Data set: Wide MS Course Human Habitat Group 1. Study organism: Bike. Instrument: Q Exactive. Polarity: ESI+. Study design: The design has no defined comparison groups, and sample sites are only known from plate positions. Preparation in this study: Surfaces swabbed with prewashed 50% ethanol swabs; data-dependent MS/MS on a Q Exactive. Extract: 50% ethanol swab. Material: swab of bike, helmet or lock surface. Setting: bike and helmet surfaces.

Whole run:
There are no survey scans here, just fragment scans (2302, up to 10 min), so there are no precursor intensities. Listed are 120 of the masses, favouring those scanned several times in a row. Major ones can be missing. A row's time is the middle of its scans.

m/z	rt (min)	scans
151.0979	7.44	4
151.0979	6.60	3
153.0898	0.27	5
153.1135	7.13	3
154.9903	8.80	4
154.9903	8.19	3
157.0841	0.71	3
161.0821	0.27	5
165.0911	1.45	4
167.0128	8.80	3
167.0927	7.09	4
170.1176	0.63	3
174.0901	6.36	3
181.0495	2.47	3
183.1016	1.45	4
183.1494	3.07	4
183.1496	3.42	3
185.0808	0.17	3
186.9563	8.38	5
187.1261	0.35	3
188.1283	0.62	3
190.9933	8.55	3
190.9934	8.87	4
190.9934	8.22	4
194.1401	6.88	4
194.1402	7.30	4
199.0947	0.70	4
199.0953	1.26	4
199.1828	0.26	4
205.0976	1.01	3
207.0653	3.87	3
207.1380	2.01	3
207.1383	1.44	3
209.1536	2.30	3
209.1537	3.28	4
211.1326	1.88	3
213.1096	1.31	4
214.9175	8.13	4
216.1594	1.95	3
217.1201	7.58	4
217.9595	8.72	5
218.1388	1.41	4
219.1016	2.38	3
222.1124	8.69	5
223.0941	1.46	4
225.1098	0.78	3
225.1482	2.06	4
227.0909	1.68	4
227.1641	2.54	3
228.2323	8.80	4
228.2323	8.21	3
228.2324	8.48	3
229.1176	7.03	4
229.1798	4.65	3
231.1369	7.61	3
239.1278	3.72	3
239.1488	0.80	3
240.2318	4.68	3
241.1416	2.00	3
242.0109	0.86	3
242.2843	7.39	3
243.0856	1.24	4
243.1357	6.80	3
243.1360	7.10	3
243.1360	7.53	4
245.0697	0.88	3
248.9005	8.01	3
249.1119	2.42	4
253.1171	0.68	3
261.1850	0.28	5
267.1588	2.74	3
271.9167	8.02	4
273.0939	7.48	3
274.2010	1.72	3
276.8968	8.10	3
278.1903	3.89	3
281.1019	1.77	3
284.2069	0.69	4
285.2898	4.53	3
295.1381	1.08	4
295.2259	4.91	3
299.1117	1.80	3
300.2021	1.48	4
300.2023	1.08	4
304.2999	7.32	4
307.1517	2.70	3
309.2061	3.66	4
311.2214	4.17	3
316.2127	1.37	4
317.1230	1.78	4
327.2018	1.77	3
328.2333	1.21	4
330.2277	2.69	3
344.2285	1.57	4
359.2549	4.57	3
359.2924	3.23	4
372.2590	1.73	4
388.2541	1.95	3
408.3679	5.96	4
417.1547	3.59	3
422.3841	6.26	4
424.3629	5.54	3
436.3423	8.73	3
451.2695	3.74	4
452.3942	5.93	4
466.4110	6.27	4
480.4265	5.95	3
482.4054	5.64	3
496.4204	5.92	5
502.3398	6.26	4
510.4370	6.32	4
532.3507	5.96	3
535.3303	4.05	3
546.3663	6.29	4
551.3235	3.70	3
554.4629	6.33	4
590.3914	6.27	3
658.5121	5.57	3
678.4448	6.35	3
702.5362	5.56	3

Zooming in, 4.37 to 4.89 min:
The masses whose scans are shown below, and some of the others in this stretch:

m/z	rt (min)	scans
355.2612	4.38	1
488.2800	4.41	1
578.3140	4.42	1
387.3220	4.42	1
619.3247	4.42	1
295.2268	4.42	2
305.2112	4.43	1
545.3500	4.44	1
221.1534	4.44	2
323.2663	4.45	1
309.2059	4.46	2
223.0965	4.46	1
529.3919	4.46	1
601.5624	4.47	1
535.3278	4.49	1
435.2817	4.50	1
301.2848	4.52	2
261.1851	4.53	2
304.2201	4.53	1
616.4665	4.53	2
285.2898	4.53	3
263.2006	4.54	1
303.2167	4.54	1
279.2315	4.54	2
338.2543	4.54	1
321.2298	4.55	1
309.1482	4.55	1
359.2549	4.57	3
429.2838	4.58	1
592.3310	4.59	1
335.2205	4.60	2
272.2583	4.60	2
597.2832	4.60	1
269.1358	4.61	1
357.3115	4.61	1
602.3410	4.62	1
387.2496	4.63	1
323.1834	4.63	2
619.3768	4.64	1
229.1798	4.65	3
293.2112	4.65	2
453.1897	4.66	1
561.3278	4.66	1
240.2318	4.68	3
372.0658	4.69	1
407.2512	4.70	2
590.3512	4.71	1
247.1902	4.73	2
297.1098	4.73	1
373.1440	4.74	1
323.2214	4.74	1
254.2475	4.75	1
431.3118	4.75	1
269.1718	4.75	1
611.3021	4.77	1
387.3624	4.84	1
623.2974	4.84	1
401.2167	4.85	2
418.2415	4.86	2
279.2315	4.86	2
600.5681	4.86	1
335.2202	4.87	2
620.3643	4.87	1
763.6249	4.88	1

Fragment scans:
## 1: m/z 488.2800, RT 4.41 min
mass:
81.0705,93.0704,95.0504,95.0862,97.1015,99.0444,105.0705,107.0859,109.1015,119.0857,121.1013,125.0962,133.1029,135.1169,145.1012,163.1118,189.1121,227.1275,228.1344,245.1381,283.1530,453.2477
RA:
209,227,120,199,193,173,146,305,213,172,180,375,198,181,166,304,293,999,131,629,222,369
Low-mass fragments fit 125.0962 C8H13O+, 109.1015 C8H13+, 107.0859 C8H11+, 93.0704 C7H9+, 81.0705 C6H9+.

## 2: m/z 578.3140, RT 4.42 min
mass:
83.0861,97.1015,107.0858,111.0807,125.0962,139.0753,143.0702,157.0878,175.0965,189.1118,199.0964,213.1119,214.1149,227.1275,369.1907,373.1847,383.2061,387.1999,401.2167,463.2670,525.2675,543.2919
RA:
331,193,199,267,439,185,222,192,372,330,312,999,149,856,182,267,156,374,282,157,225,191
Best ion formula, uncertain: C27H48NO12+. This scan alone may not settle the call.

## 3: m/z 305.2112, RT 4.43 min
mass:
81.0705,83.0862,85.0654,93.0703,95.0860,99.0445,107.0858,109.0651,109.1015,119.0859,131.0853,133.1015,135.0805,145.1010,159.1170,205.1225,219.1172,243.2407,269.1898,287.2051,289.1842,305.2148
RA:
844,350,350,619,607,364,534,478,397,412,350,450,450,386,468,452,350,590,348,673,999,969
Losses from the precursor: 2 H2O to 269.1898. Low-mass fragments fit 109.0651 C7H9O+, 107.0858 C8H11+, 95.0860 C7H11+, 93.0703 C7H9+, 81.0705 C6H9+.

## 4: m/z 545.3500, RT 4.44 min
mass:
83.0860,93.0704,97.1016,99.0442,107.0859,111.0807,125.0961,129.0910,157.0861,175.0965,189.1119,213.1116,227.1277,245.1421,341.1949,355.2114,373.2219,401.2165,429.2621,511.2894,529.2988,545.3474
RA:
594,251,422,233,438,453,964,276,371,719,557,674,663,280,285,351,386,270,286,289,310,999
Low-mass fragments fit 157.0861 C8H13O3+, 111.0807 C7H11O+, 107.0859 C8H11+, 97.1016 C7H13+, 83.0860 C6H11+.

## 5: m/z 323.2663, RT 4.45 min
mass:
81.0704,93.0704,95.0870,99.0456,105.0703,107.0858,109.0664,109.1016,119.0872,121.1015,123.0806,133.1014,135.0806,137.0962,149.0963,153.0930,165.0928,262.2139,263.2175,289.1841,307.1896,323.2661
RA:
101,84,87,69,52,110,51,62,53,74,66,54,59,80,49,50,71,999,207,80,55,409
Likely lauramidopropyl dimethylamine oxide, CCCCCCCCCCCC(=O)NCCC[N+](C)(C)[O-] or a close isomer (C17H36N2O2, [M+Na]+). Class: Fatty Acyls. Another ion of the same compound would help confirm this.

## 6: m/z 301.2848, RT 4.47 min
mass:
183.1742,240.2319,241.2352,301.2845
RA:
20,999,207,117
Comes out with scan 5, and the two masses fit one molecule, C17H36N2O2, as [M+Na]+ there and [M+H]+ here. Likely lauramidopropyl dimethylamine oxide, CCCCCCCCCCCC(=O)NCCC[N+](C)(C)[O-] or a close isomer (C17H36N2O2, [M+H]+). Class: Fatty Acyls.

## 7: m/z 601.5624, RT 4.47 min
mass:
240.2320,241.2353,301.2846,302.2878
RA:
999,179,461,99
Appears at about the same time as scan 5, and the two masses fit one molecule, C17H36N2O2, as [M+Na]+ there and [2M+H]+ here. The ion is then C34H73N4O4+.

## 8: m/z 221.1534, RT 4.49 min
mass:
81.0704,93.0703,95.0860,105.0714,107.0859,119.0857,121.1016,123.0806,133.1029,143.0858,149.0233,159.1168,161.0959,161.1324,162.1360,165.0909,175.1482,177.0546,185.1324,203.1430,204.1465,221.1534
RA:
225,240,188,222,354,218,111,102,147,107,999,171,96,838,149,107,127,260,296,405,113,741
Likely formula C14H20O2 ([M+H]+, ion C14H21O2+).

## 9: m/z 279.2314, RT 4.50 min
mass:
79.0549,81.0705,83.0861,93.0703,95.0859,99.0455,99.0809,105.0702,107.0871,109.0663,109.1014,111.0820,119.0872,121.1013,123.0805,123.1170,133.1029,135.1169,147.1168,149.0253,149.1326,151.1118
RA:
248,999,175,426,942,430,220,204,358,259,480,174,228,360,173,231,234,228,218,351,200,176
Tentative formulas, best first: C18H31O2+ 0.47. Low-mass fragments fit 121.1013 C9H13+, 109.1014 C8H13+, 95.0859 C7H11+, 93.0703 C7H9+, 81.0705 C6H9+.

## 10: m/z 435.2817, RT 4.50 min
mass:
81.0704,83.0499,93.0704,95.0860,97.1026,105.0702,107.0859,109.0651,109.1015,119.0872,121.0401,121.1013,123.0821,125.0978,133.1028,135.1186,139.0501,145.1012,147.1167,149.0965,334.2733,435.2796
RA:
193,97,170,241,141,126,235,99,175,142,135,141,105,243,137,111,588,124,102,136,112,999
Low-mass fragments fit 139.0501 C6H7N2O2+, 109.1015 C8H13+, 107.0859 C8H11+, 95.0860 C7H11+, 81.0704 C6H9+.

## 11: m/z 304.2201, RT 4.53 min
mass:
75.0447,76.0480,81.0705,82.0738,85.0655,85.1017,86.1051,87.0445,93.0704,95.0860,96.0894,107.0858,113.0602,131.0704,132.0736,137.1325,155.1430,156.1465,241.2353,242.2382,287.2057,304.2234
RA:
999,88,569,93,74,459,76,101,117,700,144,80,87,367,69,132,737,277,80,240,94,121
Low-mass fragments fit 95.0860 C7H11+, 93.0704 C7H9+, 85.1017 C6H13+, 81.0705 C6H9+, 75.0447 C3H7O2+.

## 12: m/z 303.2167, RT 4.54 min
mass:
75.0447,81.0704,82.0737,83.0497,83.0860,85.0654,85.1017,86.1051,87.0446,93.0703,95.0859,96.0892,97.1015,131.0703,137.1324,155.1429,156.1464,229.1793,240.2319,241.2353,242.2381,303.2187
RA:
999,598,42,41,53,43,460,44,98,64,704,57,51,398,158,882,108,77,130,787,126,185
Best ion formula, uncertain: C16H31O5+.

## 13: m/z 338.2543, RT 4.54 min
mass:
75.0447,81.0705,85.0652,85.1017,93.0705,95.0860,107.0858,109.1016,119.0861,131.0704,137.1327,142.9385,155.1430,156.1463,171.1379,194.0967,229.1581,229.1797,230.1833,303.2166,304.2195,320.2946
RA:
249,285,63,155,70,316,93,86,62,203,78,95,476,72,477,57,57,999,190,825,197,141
Tentatively [3-(2,3-dihydroxypropoxy)-2-hydroxypropyl] decanoate, CCCCCCCCCC(=O)OCC(O)COCC(O)CO (C16H32O6, [M+NH4]+). Class: Glycerolipids.
Possible structures for C16H32O6 [M+NH4]+ (probability):
  [3-(2,3-dihydroxypropoxy)-2-hydroxypropyl] decanoate, CCCCCCCCCC(=O)OCC(O)COCC(O)CO (0.51)
  [2-(2,3-dihydroxypropoxy)-3-hydroxypropyl] decanoate, CCCCCCCCCC(=O)OCC(CO)OCC(O)CO (0.04)
  other (0.45)

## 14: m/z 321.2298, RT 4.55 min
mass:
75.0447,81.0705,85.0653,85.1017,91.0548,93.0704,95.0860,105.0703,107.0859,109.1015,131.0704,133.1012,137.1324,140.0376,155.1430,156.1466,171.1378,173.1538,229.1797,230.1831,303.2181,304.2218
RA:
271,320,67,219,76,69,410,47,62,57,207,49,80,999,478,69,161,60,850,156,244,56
Tentative formulas, best first: C15H34N2O3P+ 0.65. If right, neutral C15H33N2O3P, [M+H]+. Low-mass fragments fit 137.1324 C10H17+, 95.0860 C7H11+, 85.1017 C6H13+, 81.0705 C6H9+, 75.0447 C3H7O2+.

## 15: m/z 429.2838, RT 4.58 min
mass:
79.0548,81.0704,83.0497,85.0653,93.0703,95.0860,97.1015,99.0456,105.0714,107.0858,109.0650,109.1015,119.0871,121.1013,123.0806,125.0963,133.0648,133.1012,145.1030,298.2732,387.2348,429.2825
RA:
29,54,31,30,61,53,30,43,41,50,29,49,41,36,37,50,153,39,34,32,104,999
Low-mass fragments fit 125.0963 C8H13O+, 107.0858 C8H11+, 95.0860 C7H11+, 93.0703 C7H9+, 81.0704 C6H9+.

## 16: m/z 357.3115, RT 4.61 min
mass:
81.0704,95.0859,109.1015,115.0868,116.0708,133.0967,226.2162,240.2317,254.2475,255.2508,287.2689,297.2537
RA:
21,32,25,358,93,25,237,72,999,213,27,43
Likely formula C20H40N2O3 ([M+H]+, ion C20H41N2O3+). Class: Carboxylic acids and derivatives.

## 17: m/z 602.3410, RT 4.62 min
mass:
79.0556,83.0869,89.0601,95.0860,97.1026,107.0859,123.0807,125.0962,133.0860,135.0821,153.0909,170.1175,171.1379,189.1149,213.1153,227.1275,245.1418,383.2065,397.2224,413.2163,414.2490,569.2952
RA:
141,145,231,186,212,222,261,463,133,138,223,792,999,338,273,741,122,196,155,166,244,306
Low-mass fragments fit 125.0962 C8H13O+, 123.0807 C8H11O+, 107.0859 C8H11+, 95.0860 C7H11+, 89.0601 C4H9O2+. Often a marker: 89.0601 (polyethylene glycol unit); isomers are possible.

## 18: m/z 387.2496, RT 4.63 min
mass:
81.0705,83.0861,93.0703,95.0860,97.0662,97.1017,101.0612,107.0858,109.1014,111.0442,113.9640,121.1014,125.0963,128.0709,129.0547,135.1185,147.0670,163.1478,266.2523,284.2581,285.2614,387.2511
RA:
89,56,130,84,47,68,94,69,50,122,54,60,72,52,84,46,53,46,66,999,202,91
Tentative formulas, best first: C19H35N2O6+ 0.78. If right, neutral C19H34N2O6, [M+H]+. Low-mass fragments fit 129.0547 C6H9O3+, 111.0442 C6H7O2+, 95.0860 C7H11+, 93.0703 C7H9+, 81.0705 C6H9+.

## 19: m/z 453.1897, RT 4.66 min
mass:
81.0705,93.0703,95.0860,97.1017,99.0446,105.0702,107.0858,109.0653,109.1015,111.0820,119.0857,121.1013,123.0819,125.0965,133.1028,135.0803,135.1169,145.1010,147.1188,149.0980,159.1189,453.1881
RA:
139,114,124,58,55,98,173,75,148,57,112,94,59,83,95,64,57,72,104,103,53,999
Best ion formula, uncertain: C24H30NaO7+. The call may need more than this one scan.

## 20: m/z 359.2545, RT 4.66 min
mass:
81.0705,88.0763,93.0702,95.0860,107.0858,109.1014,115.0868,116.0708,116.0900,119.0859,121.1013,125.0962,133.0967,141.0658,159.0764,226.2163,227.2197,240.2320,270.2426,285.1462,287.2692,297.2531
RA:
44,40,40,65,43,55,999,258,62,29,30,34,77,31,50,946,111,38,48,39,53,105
Tentative formulas, best first: C18H35N2O5+ 0.46. Low-mass fragments fit 133.0967 C5H13N2O2+, 116.0708 C5H10NO2+, 115.0868 C5H11N2O+, 109.1014 C8H13+, 95.0860 C7H11+.

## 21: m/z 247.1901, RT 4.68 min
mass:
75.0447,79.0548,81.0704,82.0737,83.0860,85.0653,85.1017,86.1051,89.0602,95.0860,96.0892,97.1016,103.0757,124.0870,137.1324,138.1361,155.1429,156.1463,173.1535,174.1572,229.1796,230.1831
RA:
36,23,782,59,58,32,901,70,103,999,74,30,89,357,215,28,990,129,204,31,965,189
Tentatively the lipid MG 10:0 (C13H26O4, [M+H]+).

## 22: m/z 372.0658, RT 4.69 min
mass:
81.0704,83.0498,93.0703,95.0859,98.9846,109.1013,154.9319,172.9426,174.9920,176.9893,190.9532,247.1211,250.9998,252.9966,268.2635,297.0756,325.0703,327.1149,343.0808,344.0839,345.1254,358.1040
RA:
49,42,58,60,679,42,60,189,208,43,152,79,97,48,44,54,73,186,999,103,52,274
Low-mass fragments fit 95.0859 C7H11+, 93.0703 C7H9+.

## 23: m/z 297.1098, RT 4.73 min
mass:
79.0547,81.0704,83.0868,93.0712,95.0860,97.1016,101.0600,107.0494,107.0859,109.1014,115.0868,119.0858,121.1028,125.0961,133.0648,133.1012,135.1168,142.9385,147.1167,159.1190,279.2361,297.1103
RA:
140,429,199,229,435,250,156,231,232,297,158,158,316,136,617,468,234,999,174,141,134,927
Best ion formula, uncertain: C16H18NaO4+. Another ion of the same compound would help confirm this.

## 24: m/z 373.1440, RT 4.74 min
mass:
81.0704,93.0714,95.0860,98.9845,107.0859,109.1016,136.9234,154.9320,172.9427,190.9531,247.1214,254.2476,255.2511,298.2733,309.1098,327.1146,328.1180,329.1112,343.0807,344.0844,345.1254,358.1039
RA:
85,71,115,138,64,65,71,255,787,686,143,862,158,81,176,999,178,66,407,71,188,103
Low-mass fragments fit 109.1016 C8H13+, 107.0859 C8H11+, 95.0860 C7H11+, 81.0704 C6H9+.

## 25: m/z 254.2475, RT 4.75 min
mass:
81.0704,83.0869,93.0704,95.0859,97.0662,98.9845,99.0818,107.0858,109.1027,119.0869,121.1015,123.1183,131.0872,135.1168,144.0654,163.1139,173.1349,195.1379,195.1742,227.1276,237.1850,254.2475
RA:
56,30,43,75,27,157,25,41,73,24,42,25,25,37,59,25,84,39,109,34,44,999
Best ion formula, uncertain: C16H32NO+. The call may need more than this one scan.

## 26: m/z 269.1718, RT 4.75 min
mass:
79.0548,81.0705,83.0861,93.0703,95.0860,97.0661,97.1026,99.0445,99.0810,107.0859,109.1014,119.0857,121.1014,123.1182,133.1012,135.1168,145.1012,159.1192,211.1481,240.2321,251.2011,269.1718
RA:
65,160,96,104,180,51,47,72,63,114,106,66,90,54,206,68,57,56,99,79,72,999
Comes out with scan 21, and together they fit one molecule, C13H26O4, as [M+H]+ there and [M+Na]+ here. Tentatively the lipid MG 10:0 (C13H26O4, [M+Na]+). Another ion of the same compound would help confirm this.

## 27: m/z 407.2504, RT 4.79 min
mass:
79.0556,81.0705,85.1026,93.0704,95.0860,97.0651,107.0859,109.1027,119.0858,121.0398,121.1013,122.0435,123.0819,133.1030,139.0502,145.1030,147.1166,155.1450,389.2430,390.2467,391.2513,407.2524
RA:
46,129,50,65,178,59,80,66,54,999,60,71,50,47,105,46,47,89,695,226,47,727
Low-mass fragments fit 139.0502 C6H7N2O2+, 107.0859 C8H11+, 95.0860 C7H11+, 93.0704 C7H9+, 81.0705 C6H9+.

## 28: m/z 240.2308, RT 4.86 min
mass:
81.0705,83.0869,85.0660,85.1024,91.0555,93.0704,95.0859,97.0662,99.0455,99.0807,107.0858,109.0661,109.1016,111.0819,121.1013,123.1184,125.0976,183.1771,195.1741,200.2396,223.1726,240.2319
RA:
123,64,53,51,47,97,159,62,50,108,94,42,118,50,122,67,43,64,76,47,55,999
Best ion formula, uncertain: C15H30NO+.

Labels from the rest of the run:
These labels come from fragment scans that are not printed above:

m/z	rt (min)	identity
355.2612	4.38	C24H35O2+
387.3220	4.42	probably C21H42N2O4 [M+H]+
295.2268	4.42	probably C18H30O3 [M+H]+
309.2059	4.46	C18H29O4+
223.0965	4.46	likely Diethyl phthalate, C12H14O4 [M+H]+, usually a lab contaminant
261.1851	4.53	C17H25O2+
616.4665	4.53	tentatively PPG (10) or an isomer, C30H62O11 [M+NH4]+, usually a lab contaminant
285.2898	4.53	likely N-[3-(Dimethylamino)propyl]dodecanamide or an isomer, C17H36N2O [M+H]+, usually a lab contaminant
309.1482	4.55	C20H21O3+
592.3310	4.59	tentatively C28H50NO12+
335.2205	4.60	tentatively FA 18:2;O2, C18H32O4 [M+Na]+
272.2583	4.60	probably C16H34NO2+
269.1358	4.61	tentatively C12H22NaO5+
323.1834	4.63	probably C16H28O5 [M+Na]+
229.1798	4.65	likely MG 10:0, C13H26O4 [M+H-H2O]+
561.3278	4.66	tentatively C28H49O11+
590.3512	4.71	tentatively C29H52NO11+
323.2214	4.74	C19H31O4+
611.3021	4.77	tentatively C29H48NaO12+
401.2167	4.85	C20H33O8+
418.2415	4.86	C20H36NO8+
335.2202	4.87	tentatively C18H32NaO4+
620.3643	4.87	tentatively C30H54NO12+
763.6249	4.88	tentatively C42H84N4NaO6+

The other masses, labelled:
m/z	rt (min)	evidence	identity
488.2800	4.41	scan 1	not assigned
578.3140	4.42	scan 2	tentatively C27H48NO12+
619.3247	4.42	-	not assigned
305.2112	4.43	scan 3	not assigned
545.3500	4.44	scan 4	not assigned
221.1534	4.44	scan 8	probably C14H20O2 [M+H]+
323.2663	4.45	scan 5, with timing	probably [M+Na]+ of the molecule that gives 301.2848 (likely lauramidopropyl dimethylamine oxide or an isomer), usually a lab contaminant
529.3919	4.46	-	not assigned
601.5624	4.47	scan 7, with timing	probably [2M+H]+ of the molecule that gives 301.2848 (likely lauramidopropyl dimethylamine oxide or an isomer), usually a lab contaminant
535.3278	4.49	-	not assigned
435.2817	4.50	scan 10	not assigned
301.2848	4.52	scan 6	likely lauramidopropyl dimethylamine oxide or an isomer, C17H36N2O2 [M+H]+, usually a lab contaminant
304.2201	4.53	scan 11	not assigned
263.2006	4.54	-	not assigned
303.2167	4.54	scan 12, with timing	probably [M+H-H2O]+ of the molecule that gives 338.2543 (C16H32O6)
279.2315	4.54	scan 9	not assigned
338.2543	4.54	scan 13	tentatively [3-(2,3-dihydroxypropoxy)-2-hydroxypropyl] decanoate, C16H32O6 [M+NH4]+
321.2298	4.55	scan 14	not assigned
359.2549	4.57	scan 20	not assigned
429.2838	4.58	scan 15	not assigned
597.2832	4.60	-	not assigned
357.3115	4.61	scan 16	probably C20H40N2O3 [M+H]+
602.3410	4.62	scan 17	not assigned
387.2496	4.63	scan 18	not assigned
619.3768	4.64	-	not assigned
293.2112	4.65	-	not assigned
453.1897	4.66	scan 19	tentatively C24H30NaO7+
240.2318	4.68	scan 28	tentatively C15H30NO+
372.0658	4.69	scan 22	not assigned
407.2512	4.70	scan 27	not assigned
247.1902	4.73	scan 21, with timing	probably [M+H]+ of the molecule that gives 229.1798 (likely MG 10:0)
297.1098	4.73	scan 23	tentatively C16H18NaO4+
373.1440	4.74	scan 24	not assigned
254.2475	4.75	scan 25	tentatively C16H32NO+
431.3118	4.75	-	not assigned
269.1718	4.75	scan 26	tentatively MG 10:0, C13H26O4 [M+Na]+
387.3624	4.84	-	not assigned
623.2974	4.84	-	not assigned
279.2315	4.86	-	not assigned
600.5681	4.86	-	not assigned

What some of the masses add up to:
- At 4.52 min, 3 masses probably come from one molecule, likely lauramidopropyl dimethylamine oxide or an isomer (C17H36N2O2), usually a lab contaminant: 301.2848 [M+H]+, 323.2663 [M+Na]+ and 601.5624 [2M+H]+.
- At 4.54 min, 2 masses probably come from one molecule, tentatively [3-(2,3-dihydroxypropoxy)-2-hydroxypropyl] decanoate (C16H32O6): 338.2543 [M+NH4]+ and 303.2167 [M+H-H2O]+.
- At 4.65 min, 2 masses probably come from one molecule, likely MG 10:0 (C13H26O4): 229.1798 [M+H-H2O]+ and 247.1902 [M+H]+.